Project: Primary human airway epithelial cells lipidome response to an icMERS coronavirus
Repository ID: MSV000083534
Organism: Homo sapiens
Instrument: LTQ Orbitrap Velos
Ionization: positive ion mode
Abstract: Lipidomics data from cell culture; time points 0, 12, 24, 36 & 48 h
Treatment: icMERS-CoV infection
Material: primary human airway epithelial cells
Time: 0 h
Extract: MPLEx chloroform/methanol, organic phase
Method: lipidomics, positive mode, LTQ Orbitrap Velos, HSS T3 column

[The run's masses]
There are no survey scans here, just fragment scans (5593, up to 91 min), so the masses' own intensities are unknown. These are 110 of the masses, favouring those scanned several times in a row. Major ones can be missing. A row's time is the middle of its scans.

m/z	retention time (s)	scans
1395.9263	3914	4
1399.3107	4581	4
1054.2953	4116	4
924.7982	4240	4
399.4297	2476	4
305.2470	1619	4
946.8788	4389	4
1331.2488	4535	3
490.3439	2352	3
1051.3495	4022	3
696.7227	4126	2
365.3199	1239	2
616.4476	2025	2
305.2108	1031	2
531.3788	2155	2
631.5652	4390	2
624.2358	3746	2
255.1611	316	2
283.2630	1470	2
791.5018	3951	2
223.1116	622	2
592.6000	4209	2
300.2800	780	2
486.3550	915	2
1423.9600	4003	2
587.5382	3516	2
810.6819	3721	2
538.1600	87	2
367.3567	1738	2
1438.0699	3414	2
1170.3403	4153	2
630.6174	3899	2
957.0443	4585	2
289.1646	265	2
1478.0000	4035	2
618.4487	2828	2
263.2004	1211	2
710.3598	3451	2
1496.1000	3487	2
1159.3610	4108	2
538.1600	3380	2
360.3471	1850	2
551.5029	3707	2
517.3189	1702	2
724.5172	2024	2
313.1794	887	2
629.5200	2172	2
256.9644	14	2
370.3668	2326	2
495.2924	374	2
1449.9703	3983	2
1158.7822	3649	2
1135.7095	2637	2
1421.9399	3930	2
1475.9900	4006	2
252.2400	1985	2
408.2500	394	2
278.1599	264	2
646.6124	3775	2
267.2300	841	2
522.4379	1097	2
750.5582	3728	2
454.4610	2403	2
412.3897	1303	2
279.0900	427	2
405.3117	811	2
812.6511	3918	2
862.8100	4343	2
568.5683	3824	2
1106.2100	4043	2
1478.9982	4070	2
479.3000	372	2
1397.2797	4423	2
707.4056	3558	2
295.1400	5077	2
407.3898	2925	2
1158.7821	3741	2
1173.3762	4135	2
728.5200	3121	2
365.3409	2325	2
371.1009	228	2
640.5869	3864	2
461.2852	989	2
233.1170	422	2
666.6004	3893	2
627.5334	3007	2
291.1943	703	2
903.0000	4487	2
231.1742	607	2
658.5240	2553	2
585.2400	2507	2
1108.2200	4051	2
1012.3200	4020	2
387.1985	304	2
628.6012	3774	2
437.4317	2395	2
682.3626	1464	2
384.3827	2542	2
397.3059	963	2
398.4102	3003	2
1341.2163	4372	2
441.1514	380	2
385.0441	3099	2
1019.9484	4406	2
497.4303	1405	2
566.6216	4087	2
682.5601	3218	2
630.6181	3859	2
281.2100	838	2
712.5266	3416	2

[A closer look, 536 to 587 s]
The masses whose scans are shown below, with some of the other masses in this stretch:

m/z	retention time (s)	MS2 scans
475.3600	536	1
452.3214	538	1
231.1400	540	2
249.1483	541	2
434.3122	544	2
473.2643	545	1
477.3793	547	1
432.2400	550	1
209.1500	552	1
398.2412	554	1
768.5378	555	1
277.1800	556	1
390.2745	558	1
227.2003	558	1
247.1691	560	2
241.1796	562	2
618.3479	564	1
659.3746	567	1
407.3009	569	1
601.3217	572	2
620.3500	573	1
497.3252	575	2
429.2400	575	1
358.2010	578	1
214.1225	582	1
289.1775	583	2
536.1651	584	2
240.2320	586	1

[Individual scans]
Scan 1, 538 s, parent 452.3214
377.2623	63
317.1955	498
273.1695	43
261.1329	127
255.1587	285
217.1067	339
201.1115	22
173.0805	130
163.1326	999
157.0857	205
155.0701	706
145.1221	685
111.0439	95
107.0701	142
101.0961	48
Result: Bis[2-(2-butoxyethoxy)ethyl] hexandioate, CCCCOCCOCCOC(=O)CCCCC(=O)OCCOCCOCCCC or a close isomer (C22H42O8, [M+NH4]+). Estimated probability 0.94.
Peak assignments:
  217.1067 = C10H17O5+
  173.0805 = C8H13O4+
  163.1326 = C8H19O3+
  157.0857 = C8H13O3+
  155.0701 = C8H11O3+
  145.1221 = C8H17O2+
  111.0439 = C6H7O2+
  107.0701 = C4H11O3+
  101.0961 = C6H13O+
Candidates for C22H42O8 [M+NH4]+, with the chance of each:
  Bis[2-(2-butoxyethoxy)ethyl] hexandioate, CCCCOCCOCCOC(=O)CCCCC(=O)OCCOCCOCCCC 0.36
  bis[2-[2-(2-methylpropoxy)ethoxy]ethyl] hexanedioate, CC(C)COCCOCCOC(=O)CCCCC(=O)OCCOCCOCC(C)C 0.07
  bis[2-(2-butoxyethoxy)ethyl] 3-methylpentanedioate, CCCCOCCOCCOC(=O)CC(C)CC(=O)OCCOCCOCCCC 0.03
  other 0.54

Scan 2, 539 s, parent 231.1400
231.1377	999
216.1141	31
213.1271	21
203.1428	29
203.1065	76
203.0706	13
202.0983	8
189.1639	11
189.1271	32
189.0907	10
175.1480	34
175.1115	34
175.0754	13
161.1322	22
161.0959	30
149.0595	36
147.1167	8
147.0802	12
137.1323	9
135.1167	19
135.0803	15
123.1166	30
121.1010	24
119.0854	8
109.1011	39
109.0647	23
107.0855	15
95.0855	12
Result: Ion formula C15H19O2+; adduct and structure open. Estimated probability 0.92.
Peak assignments:
  231.1377 = precursor
  216.1141 = C14H16O2+•
  213.1271 = C15H17O+ (H2O lost)
  203.1428 = C14H19O+ (CO lost)
  203.1065 = C13H15O2+ (C2H4 lost)
  189.1271 = C13H17O+ (C2H2O lost)
  189.0907 = C12H13O2+ (C3H6 lost)
  175.1480 = C13H19+ (C2O2 lost)
  175.1115 = C12H15O+ (C3H4O lost)
  175.0754 = C11H11O2+ (C4H8 lost)
  161.1322 = C12H17+ (C3H2O2 lost)
  161.0959 = C11H13O+ (C4H6O lost)
  149.0595 = C9H9O2+ (C6H10 lost)
  147.1167 = C11H15+ (C4H4O2 lost)
  147.0802 = C10H11O+ (C5H8O lost)
  135.1167 = C10H15+ (C5H4O2 lost)
  135.0803 = C9H11O+ (C6H8O lost)
  123.1166 = C9H15+
  121.1010 = C9H13+
  119.0854 = C9H11+
  109.1011 = C8H13+
  109.0647 = C7H9O+
  107.0855 = C8H11+
  95.0855 = C7H11+

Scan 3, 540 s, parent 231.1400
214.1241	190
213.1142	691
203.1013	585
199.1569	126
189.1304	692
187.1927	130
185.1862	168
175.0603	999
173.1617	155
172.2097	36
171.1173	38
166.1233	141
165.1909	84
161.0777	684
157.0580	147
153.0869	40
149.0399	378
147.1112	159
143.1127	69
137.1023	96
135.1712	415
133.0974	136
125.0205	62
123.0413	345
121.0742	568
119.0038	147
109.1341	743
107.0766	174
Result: Losses from the precursor: C2H2O to 189.1304. Formula: undetermined. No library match.

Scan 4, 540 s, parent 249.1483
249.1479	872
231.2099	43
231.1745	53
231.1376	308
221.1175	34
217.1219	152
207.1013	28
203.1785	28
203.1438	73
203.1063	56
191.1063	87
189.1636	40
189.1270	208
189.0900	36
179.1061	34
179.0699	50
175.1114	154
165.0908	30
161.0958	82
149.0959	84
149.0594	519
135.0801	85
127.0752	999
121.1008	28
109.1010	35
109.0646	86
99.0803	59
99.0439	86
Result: Ion formula C15H21O3+; adduct and structure open. Estimated probability 1.00.
Peak assignments:
  249.1479 = precursor
  231.1376 = C15H19O2+ (H2O lost)
  217.1219 = C14H17O2+ (CH4O lost)
  203.1438 = C14H19O+ (CH2O2 lost)
  203.1063 = C13H15O2+ (C2H6O lost)
  191.1063 = C12H15O2+ (C3H6O lost)
  189.1270 = C13H17O+ (C2H4O2 lost)
  179.0699 = C10H11O3+ (C5H10 lost)
  175.1114 = C12H15O+ (C3H6O2 lost)
  161.0958 = C11H13O+ (C4H8O2 lost)
  149.0959 = C10H13O+
  149.0594 = C9H9O2+
  135.0801 = C9H11O+
  127.0752 = C7H11O2+
  109.0646 = C7H9O+
  99.0803 = C6H11O+
  99.0439 = C5H7O2+

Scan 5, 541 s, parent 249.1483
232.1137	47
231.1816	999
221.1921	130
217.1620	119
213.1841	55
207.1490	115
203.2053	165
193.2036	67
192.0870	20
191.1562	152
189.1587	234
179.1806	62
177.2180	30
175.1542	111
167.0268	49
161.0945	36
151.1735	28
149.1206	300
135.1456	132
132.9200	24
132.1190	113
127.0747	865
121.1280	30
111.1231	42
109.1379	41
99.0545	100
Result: Tentative composition C15H21O3+. Much of the strong signal is not assigned to this ion.

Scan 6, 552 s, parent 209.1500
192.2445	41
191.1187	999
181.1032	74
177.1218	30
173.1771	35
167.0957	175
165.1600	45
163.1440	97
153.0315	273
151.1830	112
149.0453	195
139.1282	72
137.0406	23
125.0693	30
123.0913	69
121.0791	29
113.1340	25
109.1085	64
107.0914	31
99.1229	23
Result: Small ions: 163.1440 C7H19N2O2+. Formula: undetermined. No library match.

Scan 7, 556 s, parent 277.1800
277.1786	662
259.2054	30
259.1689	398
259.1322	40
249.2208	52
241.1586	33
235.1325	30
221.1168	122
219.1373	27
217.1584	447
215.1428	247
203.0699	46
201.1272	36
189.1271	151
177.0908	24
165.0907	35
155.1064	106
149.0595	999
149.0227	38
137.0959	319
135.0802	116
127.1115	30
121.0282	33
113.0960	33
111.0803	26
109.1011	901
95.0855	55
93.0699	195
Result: Ion formula C17H25O3+; adduct and structure open. Estimated probability 1.00.
Peak assignments:
  277.1786 = precursor
  259.1689 = C17H23O2+ (H2O lost)
  221.1168 = C13H17O3+ (C4H8 lost)
  217.1584 = C15H21O+ (C2H4O2 lost)
  215.1428 = C15H19O+ (C2H6O2 lost)
  189.1271 = C13H17O+ (C4H8O2 lost)
  155.1064 = C9H15O2+
  149.0595 = C9H9O2+
  137.0959 = C9H13O+
  135.0802 = C9H11O+
  109.1011 = C8H13+
  95.0855 = C7H11+
  93.0699 = C7H9+

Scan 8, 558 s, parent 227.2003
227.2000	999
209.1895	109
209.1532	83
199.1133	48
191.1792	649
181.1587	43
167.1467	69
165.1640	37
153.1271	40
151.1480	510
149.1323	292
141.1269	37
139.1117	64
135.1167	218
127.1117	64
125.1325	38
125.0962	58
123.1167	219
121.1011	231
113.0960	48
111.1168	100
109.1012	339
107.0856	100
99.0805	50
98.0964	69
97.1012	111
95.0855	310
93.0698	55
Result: Ion C14H27O2+, likely [M+H]+ of C14H26O2; structure open. Estimated probability 0.99.
Peak assignments:
  227.2000 = precursor
  209.1895 = C14H25O+ (H2O lost)
  191.1792 = C14H23+ (2 H2O lost)
  181.1587 = C12H21O+ (C2H6O lost)
  165.1640 = C12H21+ (C2H6O2 lost)
  153.1271 = C10H17O+ (C4H10O lost)
  151.1480 = C11H19+ (C3H8O2 lost)
  149.1323 = C11H17+
  141.1269 = C9H17O+ (C5H10O lost)
  139.1117 = C9H15O+ (C5H12O lost)
  127.1117 = C8H15O+
  125.1325 = C9H17+
  125.0962 = C8H13O+
  123.1167 = C9H15+
  121.1011 = C9H13+
  113.0960 = C7H13O+
  111.1168 = C8H15+
  109.1012 = C8H13+
  107.0856 = C8H11+
  99.0805 = C6H11O+
  97.1012 = C7H13+
  95.0855 = C7H11+
  93.0698 = C7H9+

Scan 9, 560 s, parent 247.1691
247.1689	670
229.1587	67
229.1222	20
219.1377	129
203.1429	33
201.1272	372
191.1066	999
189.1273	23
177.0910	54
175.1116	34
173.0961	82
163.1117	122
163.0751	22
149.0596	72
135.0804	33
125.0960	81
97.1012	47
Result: Ion formula C16H23O2+; adduct and structure open. Estimated probability 1.00.
Peak assignments:
  247.1689 = precursor
  229.1587 = C16H21O+ (H2O lost)
  219.1377 = C14H19O2+ (C2H4 lost)
  201.1272 = C14H17O+ (C2H6O lost)
  191.1066 = C12H15O2+ (C4H8 lost)
  177.0910 = C11H13O2+ (C5H10 lost)
  173.0961 = C12H13O+ (C4H10O lost)
  163.1117 = C11H15O+ (C5H8O lost)
  149.0596 = C9H9O2+ (C7H14 lost)
  125.0960 = C8H13O+
  97.1012 = C7H13+

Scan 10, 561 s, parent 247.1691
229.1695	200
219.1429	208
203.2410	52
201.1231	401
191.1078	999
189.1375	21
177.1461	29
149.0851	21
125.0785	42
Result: Ion formula C16H23O2+; adduct and structure open. A better scan would help confirm this.

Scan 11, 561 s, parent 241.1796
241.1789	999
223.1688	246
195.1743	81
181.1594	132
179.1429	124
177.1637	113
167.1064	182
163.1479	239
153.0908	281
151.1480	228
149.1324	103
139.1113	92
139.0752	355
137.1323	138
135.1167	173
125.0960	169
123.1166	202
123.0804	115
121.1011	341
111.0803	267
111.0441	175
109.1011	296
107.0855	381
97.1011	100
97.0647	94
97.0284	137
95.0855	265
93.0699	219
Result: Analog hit: 12-Hydroxy lauric acid | O=C(O)CCCCCCCCCCCO | [M+H-H2O]+ | delta +42.0106 | +C2H2O. That gives C14H25O3+. The link is tentative.
Peak assignments:
  241.1789 = precursor
  223.1688 = C14H23O2+ (H2O lost)
  181.1594 = C12H21O+ (C2H4O2 lost)
  179.1429 = C12H19O+ (C2H6O2 lost)
  167.1064 = C10H15O2+ (C4H10O lost)
  163.1479 = C12H19+ (C2H6O3 lost)
  153.0908 = C9H13O2+ (C5H12O lost)
  139.1113 = C9H15O+
  139.0752 = C8H11O2+
  137.1323 = C10H17+
  135.1167 = C10H15+
  125.0960 = C8H13O+
  123.1166 = C9H15+
  123.0804 = C8H11O+
  121.1011 = C9H13+
  111.0803 = C7H11O+
  109.1011 = C8H13+
  107.0855 = C8H11+
  97.1011 = C7H13+
  97.0647 = C6H9O+
  95.0855 = C7H11+
  93.0699 = C7H9+

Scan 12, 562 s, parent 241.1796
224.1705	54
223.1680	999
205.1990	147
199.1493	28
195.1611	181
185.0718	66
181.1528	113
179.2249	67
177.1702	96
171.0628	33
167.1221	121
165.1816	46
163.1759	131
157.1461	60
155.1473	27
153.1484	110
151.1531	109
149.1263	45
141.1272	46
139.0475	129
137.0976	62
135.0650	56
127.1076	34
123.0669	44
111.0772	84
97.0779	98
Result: Ion formula C14H25O3+; adduct and structure open.

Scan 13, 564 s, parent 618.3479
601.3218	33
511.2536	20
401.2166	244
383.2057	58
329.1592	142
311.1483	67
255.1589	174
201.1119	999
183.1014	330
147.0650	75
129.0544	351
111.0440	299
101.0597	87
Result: [M+NH4]+ of C30H48O12, probably (AA-BD)3 cyclic, O=C1CCCCC(=O)OCCCCOC(=O)CCCCC(=O)OCCCCOC(=O)CCCCC(=O)OCCCCO1. Estimated probability 0.82. Likely class: Carboxylic acids and derivatives.
Peak assignments:
  401.2166 = C20H33O8+
  383.2057 = C20H31O7+
  329.1592 = C16H25O7+
  311.1483 = C16H23O6+
  255.1589 = C14H23O4+
  201.1119 = C10H17O4+
  183.1014 = C10H15O3+
  147.0650 = C6H11O4+
  129.0544 = C6H9O3+
  111.0440 = C6H7O2+
  101.0597 = C5H9O2+
Candidates for C30H48O12 [M+NH4]+, with the chance of each:
  (AA-BD)3 cyclic, O=C1CCCCC(=O)OCCCCOC(=O)CCCCC(=O)OCCCCOC(=O)CCCCC(=O)OCCCCO1 0.82
  other 0.18

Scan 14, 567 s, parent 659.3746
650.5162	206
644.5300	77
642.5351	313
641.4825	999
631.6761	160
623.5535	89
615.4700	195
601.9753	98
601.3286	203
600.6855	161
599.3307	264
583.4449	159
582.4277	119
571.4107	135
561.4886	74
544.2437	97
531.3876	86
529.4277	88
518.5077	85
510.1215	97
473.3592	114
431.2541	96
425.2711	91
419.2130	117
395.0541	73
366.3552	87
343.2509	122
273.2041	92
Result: Ion formula C32H55N2O12+; adduct and structure open. This ion alone may not settle the call. Much of the strong signal is not assigned to this ion.

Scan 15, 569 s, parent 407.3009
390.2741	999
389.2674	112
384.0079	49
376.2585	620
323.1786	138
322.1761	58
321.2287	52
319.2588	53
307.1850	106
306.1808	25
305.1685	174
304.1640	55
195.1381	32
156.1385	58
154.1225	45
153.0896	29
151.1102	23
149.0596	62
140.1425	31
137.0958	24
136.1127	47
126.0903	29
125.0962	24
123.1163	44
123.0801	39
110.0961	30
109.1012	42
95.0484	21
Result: Tentative composition C22H39N4O3+. Estimated probability 0.63.
Peak assignments:
  390.2741 = C22H36N3O3+ (NH3 lost)
  389.2674 = C22H35N3O3+•
  376.2585 = C21H34N3O3+ (CH5N lost)
  321.2287 = C17H29N4O2+ (C5H10O lost)
  156.1385 = C9H18NO+
  154.1225 = C9H16NO+
  149.0596 = C9H9O2+
  136.1127 = C9H14N+
  123.1163 = C9H15+
  109.1012 = C8H13+

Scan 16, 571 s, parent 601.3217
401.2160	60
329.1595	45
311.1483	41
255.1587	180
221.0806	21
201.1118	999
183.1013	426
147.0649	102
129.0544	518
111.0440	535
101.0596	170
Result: [M+H]+ of C30H48O12, probably (AA-BD)3 cyclic, O=C1CCCCC(=O)OCCCCOC(=O)CCCCC(=O)OCCCCOC(=O)CCCCC(=O)OCCCCO1. Estimated probability 0.81. Likely class: Carboxylic acids and derivatives.
Peak assignments:
  401.2160 = C20H33O8+
  329.1595 = C16H25O7+
  311.1483 = C16H23O6+
  255.1587 = C14H23O4+
  201.1118 = C10H17O4+
  183.1013 = C10H15O3+
  147.0649 = C6H11O4+
  129.0544 = C6H9O3+
  111.0440 = C6H7O2+
  101.0596 = C5H9O2+
Candidates for C30H48O12 [M+H]+, with the chance of each:
  (AA-BD)3 cyclic, O=C1CCCCC(=O)OCCCCOC(=O)CCCCC(=O)OCCCCOC(=O)CCCCC(=O)OCCCCO1 0.81
  other 0.19

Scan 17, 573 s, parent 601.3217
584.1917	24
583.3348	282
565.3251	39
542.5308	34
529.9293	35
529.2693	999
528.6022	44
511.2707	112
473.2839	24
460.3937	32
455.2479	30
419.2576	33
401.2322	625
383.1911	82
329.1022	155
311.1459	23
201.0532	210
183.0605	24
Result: Ion formula C30H49O12+; adduct and structure open. A better scan would help confirm this.

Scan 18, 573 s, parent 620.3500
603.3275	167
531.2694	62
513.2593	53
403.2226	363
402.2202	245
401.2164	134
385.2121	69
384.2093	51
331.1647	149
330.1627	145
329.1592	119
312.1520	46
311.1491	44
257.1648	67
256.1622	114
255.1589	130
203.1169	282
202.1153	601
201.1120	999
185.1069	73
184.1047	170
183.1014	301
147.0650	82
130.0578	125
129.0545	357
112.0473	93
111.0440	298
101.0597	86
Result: Small ions: 129.0545 C6H9O3+, 111.0440 C6H7O2+, 101.0597 C5H9O2+. Formula: undetermined. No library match.

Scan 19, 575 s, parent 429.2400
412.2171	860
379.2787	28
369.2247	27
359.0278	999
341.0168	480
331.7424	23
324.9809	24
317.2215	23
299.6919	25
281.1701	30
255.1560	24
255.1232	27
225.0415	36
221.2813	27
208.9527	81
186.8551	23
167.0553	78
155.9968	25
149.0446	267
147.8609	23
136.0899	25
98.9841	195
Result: Likely siloxane background ion. Estimated probability 0.95.

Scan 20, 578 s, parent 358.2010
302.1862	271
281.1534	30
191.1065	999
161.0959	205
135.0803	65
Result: Ion formula C21H28NO4+; adduct and structure open. Estimated probability 1.00. Likely class: Benzene and substituted derivatives.
Peak assignments:
  302.1862 = C19H26O3+•
  191.1065 = C12H15O2+
  161.0959 = C11H13O+
  135.0803 = C9H11O+

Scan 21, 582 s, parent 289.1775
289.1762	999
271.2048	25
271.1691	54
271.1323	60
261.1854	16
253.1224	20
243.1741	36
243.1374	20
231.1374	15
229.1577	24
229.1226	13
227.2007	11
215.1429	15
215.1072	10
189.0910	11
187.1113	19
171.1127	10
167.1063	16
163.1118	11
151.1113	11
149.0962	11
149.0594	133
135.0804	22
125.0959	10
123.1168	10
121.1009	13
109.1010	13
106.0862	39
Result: Small ions: 171.1127 C8H15N2O2+, 163.1118 C11H15O+, 149.0962 C10H13O+, 135.0804 C9H11O+, 125.0959 C8H13O+, 123.1168 C9H15+, 121.1009 C9H13+, 109.1010 C8H13+, 106.0862 C4H12NO2+. Formula: undetermined. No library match.

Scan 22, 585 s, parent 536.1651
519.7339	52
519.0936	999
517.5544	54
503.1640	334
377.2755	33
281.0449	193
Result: Likely siloxane background ion. A better scan would help confirm this. Estimated probability 0.93.

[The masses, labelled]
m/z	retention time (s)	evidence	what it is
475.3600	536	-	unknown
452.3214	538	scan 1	Bis[2-(2-butoxyethoxy)ethyl] hexandioate or an isomer, C22H42O8 [M+NH4]+, usually a lab contaminant
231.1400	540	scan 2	C15H19O2+
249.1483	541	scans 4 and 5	C15H21O3+
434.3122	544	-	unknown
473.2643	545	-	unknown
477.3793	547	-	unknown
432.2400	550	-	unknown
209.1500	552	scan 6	unknown
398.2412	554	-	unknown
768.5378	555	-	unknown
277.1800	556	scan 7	C17H25O3+
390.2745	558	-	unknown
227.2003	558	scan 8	probably C14H26O2 [M+H]+
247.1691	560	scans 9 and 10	C16H23O2+
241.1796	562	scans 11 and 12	C14H25O3+
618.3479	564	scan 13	likely (AA-BD)3 cyclic, C30H48O12 [M+NH4]+, usually a lab contaminant
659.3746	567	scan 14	probably C32H55N2O12+ (the spectrum may be mixed)
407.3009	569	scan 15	tentatively C22H39N4O3+
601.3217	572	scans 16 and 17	likely (AA-BD)3 cyclic, C30H48O12 [M+H]+, usually a lab contaminant
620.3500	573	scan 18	unknown
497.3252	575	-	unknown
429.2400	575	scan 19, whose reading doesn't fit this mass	unknown
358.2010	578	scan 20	C21H28NO4+
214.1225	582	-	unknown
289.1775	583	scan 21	unknown
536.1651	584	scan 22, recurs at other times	probably a siloxane background ion (perhaps background, or a peak's tail)
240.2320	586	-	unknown